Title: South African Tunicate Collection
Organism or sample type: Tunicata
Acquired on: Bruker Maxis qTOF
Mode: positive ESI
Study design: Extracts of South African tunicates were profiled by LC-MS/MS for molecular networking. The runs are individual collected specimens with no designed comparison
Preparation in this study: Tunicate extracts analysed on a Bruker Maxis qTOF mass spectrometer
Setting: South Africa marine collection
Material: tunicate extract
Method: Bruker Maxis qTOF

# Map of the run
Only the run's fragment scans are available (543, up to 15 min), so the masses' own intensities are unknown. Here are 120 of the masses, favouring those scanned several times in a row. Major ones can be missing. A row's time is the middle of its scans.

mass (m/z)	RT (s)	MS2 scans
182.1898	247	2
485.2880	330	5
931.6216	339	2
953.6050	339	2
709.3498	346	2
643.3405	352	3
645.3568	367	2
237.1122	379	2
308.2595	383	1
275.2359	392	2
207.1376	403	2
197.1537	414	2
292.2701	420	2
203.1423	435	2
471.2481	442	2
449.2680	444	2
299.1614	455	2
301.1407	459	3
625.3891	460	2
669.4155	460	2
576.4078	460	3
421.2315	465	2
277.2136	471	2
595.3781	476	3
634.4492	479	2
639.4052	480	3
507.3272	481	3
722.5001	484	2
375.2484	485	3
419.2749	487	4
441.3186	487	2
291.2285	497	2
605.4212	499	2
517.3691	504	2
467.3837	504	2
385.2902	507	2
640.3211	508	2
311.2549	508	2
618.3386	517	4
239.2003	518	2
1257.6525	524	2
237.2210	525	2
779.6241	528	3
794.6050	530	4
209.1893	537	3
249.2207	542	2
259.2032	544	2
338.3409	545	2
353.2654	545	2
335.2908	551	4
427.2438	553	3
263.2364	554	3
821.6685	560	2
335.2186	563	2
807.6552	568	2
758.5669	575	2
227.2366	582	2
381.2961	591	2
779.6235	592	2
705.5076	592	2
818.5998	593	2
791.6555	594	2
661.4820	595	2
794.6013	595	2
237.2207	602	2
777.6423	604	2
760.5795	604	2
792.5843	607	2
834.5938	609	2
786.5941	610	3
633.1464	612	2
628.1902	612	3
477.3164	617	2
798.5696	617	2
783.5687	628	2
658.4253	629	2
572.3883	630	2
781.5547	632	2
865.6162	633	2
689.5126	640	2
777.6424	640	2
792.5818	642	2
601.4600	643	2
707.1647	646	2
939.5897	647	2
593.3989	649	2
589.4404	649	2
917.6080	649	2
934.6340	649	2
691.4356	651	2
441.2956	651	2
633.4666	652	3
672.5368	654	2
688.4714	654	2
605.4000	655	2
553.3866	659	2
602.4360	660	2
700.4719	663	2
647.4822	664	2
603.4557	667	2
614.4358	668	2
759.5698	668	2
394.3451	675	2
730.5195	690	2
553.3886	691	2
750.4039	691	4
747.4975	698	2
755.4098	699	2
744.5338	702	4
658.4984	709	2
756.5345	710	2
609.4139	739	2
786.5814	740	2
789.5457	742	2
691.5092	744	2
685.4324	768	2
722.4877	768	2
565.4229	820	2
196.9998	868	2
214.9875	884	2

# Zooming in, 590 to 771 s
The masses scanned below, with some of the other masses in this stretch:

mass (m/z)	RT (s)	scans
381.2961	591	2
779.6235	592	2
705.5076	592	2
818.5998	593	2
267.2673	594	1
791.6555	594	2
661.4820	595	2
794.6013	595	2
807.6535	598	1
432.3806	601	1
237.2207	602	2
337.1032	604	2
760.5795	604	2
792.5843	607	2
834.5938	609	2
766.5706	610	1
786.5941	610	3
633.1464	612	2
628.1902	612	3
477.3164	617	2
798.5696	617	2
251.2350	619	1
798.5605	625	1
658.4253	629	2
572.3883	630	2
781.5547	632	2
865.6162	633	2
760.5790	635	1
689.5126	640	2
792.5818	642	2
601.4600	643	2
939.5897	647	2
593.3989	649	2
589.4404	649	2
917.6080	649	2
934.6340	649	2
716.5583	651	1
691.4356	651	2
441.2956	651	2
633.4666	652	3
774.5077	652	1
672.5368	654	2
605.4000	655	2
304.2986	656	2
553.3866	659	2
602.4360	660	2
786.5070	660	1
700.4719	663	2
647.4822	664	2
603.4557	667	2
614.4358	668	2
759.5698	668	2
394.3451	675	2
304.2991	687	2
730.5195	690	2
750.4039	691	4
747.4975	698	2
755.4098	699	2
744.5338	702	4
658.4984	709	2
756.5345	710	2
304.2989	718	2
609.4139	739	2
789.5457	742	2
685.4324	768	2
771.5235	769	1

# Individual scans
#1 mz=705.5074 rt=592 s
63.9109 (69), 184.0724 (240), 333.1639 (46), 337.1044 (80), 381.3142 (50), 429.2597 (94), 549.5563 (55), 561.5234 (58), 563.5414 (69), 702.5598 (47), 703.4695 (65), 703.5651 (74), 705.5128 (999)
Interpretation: Candidate ion formulas, none certain: C38H74O9P+ 0.23.

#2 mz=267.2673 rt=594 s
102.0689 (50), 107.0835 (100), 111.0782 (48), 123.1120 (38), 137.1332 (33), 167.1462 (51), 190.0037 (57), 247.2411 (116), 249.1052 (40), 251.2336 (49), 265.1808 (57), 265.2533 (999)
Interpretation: Best ion formula, uncertain: C18H35O+. A better scan would help confirm this.

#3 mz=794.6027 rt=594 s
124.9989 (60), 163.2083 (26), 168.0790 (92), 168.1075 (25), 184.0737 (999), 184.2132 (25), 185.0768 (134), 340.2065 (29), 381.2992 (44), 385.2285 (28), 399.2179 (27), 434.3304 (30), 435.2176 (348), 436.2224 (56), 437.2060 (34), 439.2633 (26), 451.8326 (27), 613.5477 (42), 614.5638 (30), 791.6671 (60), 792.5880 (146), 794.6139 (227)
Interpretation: ether phosphatidylcholine; PC O-38:5; C46H84NO7P; [M+H]+.
Peak assignments:
124.9989 C2H6O4P+
168.0790 C5H15NO3P+
184.0737 C5H15NO4P+
381.2992 C23H41O4+
794.6139 precursor

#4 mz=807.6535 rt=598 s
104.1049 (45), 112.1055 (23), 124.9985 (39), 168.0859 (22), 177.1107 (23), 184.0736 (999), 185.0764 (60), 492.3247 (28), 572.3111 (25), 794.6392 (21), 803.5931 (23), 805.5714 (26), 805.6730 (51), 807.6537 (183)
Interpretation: Composition C44H92N2O8P+; not identified further. Estimated probability 1.00.
Peak assignments:
184.0736 C5H15NO4P+
807.6537 precursor

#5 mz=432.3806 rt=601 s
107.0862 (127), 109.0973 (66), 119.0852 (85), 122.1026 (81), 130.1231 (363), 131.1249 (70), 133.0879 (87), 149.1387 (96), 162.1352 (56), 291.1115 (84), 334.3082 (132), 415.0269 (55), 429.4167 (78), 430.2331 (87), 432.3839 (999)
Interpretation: Low-mass fragments fit 149.1387 C5H17N4O+, 107.0862 C8H11+.

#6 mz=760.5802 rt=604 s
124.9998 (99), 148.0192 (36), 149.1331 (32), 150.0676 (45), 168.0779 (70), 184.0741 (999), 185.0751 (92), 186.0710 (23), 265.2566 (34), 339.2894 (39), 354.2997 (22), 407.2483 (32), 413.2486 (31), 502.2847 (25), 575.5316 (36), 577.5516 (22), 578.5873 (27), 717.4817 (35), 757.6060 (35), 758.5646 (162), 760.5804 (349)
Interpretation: PC 34:1, C42H82NO8P, [M+H]+; phosphatidylcholine by its class-specific fragments.
Peak assignments:
124.9998 C2H6O4P+
168.0779 C5H15NO3P+
184.0741 C5H15NO4P+
760.5804 precursor

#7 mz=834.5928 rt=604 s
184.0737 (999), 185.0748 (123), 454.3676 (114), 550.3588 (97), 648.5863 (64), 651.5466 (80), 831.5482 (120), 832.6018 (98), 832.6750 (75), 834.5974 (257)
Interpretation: Probably PC 40:6, C48H84NO8P, as [M+H]+. A better scan would help confirm this. Estimated probability 0.76.
Peak assignments:
184.0737 C5H15NO4P+
834.5974 precursor

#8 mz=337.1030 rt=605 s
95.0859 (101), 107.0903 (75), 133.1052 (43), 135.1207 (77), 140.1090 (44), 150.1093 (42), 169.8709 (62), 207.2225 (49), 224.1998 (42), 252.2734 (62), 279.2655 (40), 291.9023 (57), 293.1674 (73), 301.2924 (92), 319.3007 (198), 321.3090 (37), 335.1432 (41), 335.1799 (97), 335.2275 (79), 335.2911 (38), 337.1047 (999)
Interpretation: Best ion formula, uncertain: C18H18NaO5+. This spectrum alone may not be enough to confirm it.

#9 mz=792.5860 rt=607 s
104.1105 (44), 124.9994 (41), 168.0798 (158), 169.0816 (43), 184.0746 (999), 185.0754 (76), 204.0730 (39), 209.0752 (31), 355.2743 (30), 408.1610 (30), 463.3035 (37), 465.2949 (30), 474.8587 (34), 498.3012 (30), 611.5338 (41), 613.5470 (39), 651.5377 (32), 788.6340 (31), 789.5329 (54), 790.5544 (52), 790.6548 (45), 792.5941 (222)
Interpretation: ether phosphatidylcholine; PC O-38:6; C46H82NO7P; [M+H]+.
Peak assignments:
124.9994 C2H6O4P+
792.5941 precursor

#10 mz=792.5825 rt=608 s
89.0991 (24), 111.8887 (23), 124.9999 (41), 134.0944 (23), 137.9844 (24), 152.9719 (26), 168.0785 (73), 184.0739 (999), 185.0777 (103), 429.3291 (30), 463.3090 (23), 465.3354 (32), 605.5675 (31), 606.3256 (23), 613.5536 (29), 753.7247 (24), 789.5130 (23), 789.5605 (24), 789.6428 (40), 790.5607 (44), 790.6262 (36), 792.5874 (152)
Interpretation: Probably PC O-38:6, C46H82NO7P, as [M+H]+. Estimated probability 0.82.
Peak assignments:
124.9999 C2H6O4P+
168.0785 C5H15NO3P+
184.0739 C5H15NO4P+
792.5874 precursor

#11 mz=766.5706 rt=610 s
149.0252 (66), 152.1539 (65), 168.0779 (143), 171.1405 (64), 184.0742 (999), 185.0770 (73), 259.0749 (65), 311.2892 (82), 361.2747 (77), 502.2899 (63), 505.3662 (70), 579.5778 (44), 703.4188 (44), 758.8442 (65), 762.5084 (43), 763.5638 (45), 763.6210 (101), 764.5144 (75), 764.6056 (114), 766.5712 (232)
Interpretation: [M+H]+ of PC O-36:5, C44H80NO7P (rule-based lipid annotation). Only the total of carbons and double bonds is known.
Peak assignments:
168.0779 C5H15NO3P+
184.0742 C5H15NO4P+
361.2747 C23H37O3+
502.2899 C25H45NO7P+
505.3662 C27H54O6P+
766.5712 precursor

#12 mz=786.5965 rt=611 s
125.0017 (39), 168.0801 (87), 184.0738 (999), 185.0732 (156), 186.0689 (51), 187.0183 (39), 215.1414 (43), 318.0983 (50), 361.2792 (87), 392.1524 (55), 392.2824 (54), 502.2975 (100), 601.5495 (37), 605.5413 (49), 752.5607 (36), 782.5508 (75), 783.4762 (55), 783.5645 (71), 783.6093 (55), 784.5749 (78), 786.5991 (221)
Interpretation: Level 3: PC 36:2 | C44H84NO8P | [M+H]+. Sum composition; the individual chains are not resolved.
Peak assignments:
184.0738 C5H15NO4P+
392.2824 C23H38NO4+
502.2975 C25H45NO7P+
786.5991 precursor

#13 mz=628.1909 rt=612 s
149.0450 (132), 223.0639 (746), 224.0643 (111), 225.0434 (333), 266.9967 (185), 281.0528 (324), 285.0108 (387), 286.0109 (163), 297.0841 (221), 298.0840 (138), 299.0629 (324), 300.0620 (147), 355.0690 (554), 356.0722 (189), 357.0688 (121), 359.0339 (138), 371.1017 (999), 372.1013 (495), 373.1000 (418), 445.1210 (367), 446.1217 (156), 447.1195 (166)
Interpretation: Level 4: C27H34NO16+.
Peak assignments:
149.0450 C5H9O5+
266.9967 C7H7O11+
281.0528 C9H13O10+
285.0108 C7H9O12+
297.0841 C10H17O10+
299.0629 C9H15O11+
357.0688 C11H17O13+
373.1000 C12H21O13+
445.1210 C15H25O15+

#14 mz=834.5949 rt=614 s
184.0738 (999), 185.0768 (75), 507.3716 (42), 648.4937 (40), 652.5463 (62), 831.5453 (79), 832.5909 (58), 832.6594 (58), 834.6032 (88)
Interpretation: [M+H]+ of PC 40:6, C48H84NO8P. Estimated probability 0.95.
Peak assignments:
184.0738 C5H15NO4P+
834.6032 precursor

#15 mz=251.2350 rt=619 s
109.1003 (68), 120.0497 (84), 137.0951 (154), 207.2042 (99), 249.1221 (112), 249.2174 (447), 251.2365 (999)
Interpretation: Best ion formula, uncertain: C17H31O+. A better scan would help confirm this.

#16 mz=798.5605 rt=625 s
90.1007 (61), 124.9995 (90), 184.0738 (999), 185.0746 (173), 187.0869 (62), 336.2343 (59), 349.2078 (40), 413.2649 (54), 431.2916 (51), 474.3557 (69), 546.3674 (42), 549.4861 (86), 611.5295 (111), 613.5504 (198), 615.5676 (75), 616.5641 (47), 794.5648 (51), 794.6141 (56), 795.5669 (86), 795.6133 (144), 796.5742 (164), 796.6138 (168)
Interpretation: C44H81NO9P+; most likely C44H80NO9P as [M+H]+. No structure assigned. Estimated probability 0.76.
Peak assignments:
124.9995 C2H6O4P+
184.0738 C5H15NO4P+
336.2343 C23H30NO+
413.2649 C19H42O7P+
431.2916 C23H44O5P+
549.4861 C35H65O4+

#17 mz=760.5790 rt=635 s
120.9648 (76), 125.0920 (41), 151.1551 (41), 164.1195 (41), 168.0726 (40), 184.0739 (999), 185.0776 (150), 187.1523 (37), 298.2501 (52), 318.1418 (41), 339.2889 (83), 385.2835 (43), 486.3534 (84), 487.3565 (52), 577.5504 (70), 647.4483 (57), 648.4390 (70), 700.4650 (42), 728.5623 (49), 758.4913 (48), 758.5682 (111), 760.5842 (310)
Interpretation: Probably PC 34:1, C42H82NO8P, as [M+H]+. Estimated probability 0.75.
Peak assignments:
184.0739 C5H15NO4P+
339.2889 C21H39O3+
486.3534 C23H53NO7P+
487.3565 C27H52O5P+
728.5623 C41H79NO7P+ (loss of CH4O)
760.5842 precursor

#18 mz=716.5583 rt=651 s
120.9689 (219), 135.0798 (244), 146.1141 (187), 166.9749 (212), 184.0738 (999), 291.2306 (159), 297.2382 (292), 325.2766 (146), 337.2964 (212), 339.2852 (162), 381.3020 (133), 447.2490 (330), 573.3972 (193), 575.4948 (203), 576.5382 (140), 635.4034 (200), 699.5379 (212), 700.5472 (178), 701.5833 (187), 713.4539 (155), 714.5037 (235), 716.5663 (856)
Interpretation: Lipid: PC O-32:2 (C40H78NO7P, [M+H]+).
Peak assignments:
120.9689 C2H2O4P+
135.0798 C9H11O+
166.9749 C3H4O6P+
184.0738 C5H15NO4P+
291.2306 C19H31O2+
381.3020 C23H41O4+
447.2490 C22H40O7P+
573.3972 C31H58O7P+
576.5382 C37H70NO3+
699.5379 C40H76O7P+ (loss of NH3)
716.5663 precursor

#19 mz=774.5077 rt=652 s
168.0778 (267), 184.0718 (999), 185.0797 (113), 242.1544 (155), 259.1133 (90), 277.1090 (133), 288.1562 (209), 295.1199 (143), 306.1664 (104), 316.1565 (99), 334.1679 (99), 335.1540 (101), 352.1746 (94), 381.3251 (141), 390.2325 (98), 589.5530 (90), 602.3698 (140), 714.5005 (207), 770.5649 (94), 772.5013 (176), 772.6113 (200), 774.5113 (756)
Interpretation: phosphatidylcholine; PC 36:8; C44H72NO8P; [M+H]+.
Peak assignments:
168.0778 C5H15NO3P+
185.0797 C9H13O4+
242.1544 C16H20NO+
259.1133 C19H15O+
277.1090 C15H17O5+
288.1562 C10H27NO6P+
316.1565 C18H22NO4+
334.1679 C18H24NO5+
774.5113 precursor

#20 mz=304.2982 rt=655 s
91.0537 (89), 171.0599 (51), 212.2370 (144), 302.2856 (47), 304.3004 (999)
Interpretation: Composition C21H38N+; not identified further. Estimated probability 0.98. Likely class: Benzene and substituted derivatives.
Peak assignments:
91.0537 C7H7+
212.2370 C14H30N+ (loss of C7H8)
304.3004 precursor

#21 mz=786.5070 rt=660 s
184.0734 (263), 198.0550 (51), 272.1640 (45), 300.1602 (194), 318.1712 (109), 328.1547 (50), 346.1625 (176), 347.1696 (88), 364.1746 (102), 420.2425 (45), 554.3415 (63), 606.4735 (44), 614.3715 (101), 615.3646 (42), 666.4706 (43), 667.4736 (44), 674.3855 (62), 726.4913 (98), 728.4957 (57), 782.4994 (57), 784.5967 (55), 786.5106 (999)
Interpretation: Level 4: C45H73NO8P+.
Peak assignments:
184.0734 C5H15NO4P+
198.0550 C12H8NO2+
300.1602 C18H22NO3+
318.1712 C18H24NO4+
554.3415 C33H49NO4P+
667.4736 C38H68O7P+
674.3855 C37H57NO8P+
786.5106 precursor

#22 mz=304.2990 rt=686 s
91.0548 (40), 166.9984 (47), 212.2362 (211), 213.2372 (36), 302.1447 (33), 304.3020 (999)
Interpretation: Composition C21H38N+; not identified further. Estimated probability 1.00.
Peak assignments:
91.0548 C7H7+
212.2362 C14H30N+ (loss of C7H8)
304.3020 precursor

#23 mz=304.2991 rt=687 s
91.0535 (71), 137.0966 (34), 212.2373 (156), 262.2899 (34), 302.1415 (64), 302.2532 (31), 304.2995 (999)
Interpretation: Composition C21H38N+; not identified further. Estimated probability 1.00. Likely class: Benzene and substituted derivatives.
Peak assignments:
91.0535 C7H7+
212.2373 C14H30N+ (loss of C7H8)
304.2995 precursor

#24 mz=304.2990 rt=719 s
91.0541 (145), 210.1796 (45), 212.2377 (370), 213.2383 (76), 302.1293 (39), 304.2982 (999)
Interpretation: Benzododecinium, CCCCCCCCCCCC[N+](C)(C)Cc1ccccc1 or a close isomer (C21H38N, [M]+). Estimated probability 0.96.
Peak assignments:
91.0541 C7H7+
212.2377 C14H30N+ (loss of C7H8)
304.2982 precursor

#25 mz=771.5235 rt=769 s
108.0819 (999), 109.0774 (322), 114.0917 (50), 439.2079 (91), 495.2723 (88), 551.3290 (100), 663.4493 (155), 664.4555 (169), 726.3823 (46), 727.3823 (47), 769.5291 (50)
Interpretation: Low-mass fragments fit 109.0774 C6H9N2+, 108.0819 C7H10N+.

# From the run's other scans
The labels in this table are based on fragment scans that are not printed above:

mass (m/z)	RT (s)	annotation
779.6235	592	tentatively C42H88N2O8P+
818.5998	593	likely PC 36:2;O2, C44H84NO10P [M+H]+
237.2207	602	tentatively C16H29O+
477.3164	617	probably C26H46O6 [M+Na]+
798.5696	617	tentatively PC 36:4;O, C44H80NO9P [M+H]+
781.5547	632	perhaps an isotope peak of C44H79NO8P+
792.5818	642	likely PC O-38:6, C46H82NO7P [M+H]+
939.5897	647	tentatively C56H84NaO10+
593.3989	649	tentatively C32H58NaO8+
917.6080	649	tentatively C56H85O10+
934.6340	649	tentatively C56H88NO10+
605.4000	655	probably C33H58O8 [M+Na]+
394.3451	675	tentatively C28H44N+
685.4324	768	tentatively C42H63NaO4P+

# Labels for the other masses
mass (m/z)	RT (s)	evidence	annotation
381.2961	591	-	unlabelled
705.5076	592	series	probably a PEG-type polymer or detergent, in a series with steps of C2H4O
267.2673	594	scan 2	tentatively C18H35O+
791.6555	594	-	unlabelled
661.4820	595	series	probably a PEG-type polymer or detergent, in a series with steps of C2H4O
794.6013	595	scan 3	PC O-38:5, C46H84NO7P [M+H]+
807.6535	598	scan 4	C44H92N2O8P+
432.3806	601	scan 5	unlabelled
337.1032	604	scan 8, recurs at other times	tentatively C18H18NaO5+ (perhaps background, or a peak's tail)
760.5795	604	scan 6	PC 34:1, C42H82NO8P [M+H]+
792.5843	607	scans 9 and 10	PC O-38:6, C46H82NO7P [M+H]+
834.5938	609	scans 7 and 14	likely PC 40:6, C48H84NO8P [M+H]+
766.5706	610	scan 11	PC O-36:5, C44H80NO7P [M+H]+
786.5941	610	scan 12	PC 36:2, C44H84NO8P [M+H]+
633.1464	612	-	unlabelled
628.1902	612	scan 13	C27H34NO16+
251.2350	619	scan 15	tentatively C17H31O+
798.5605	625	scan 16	probably C44H80NO9P [M+H]+
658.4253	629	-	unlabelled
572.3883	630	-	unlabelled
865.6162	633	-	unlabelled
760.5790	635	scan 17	likely PC 34:1, C42H82NO8P [M+H]+
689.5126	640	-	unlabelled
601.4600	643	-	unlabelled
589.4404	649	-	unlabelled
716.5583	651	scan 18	PC O-32:2, C40H78NO7P [M+H]+
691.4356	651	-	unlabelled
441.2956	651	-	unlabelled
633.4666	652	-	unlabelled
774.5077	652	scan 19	PC 36:8, C44H72NO8P [M+H]+
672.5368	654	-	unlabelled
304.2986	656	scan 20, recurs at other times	C21H38N+ (perhaps background, or a peak's tail)
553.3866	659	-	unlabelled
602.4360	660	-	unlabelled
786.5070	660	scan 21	C45H73NO8P+
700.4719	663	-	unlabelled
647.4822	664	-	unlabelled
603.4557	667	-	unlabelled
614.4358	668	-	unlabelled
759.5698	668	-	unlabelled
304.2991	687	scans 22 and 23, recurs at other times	C21H38N+ (perhaps background, or a peak's tail)
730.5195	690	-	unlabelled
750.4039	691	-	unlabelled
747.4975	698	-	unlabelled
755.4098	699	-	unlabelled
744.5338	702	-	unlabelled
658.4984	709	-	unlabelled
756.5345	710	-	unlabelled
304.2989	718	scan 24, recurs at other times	Benzododecinium or an isomer, C21H38N [M]+, usually a lab contaminant (perhaps background, or a peak's tail)
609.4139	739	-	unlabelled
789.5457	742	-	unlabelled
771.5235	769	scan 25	unlabelled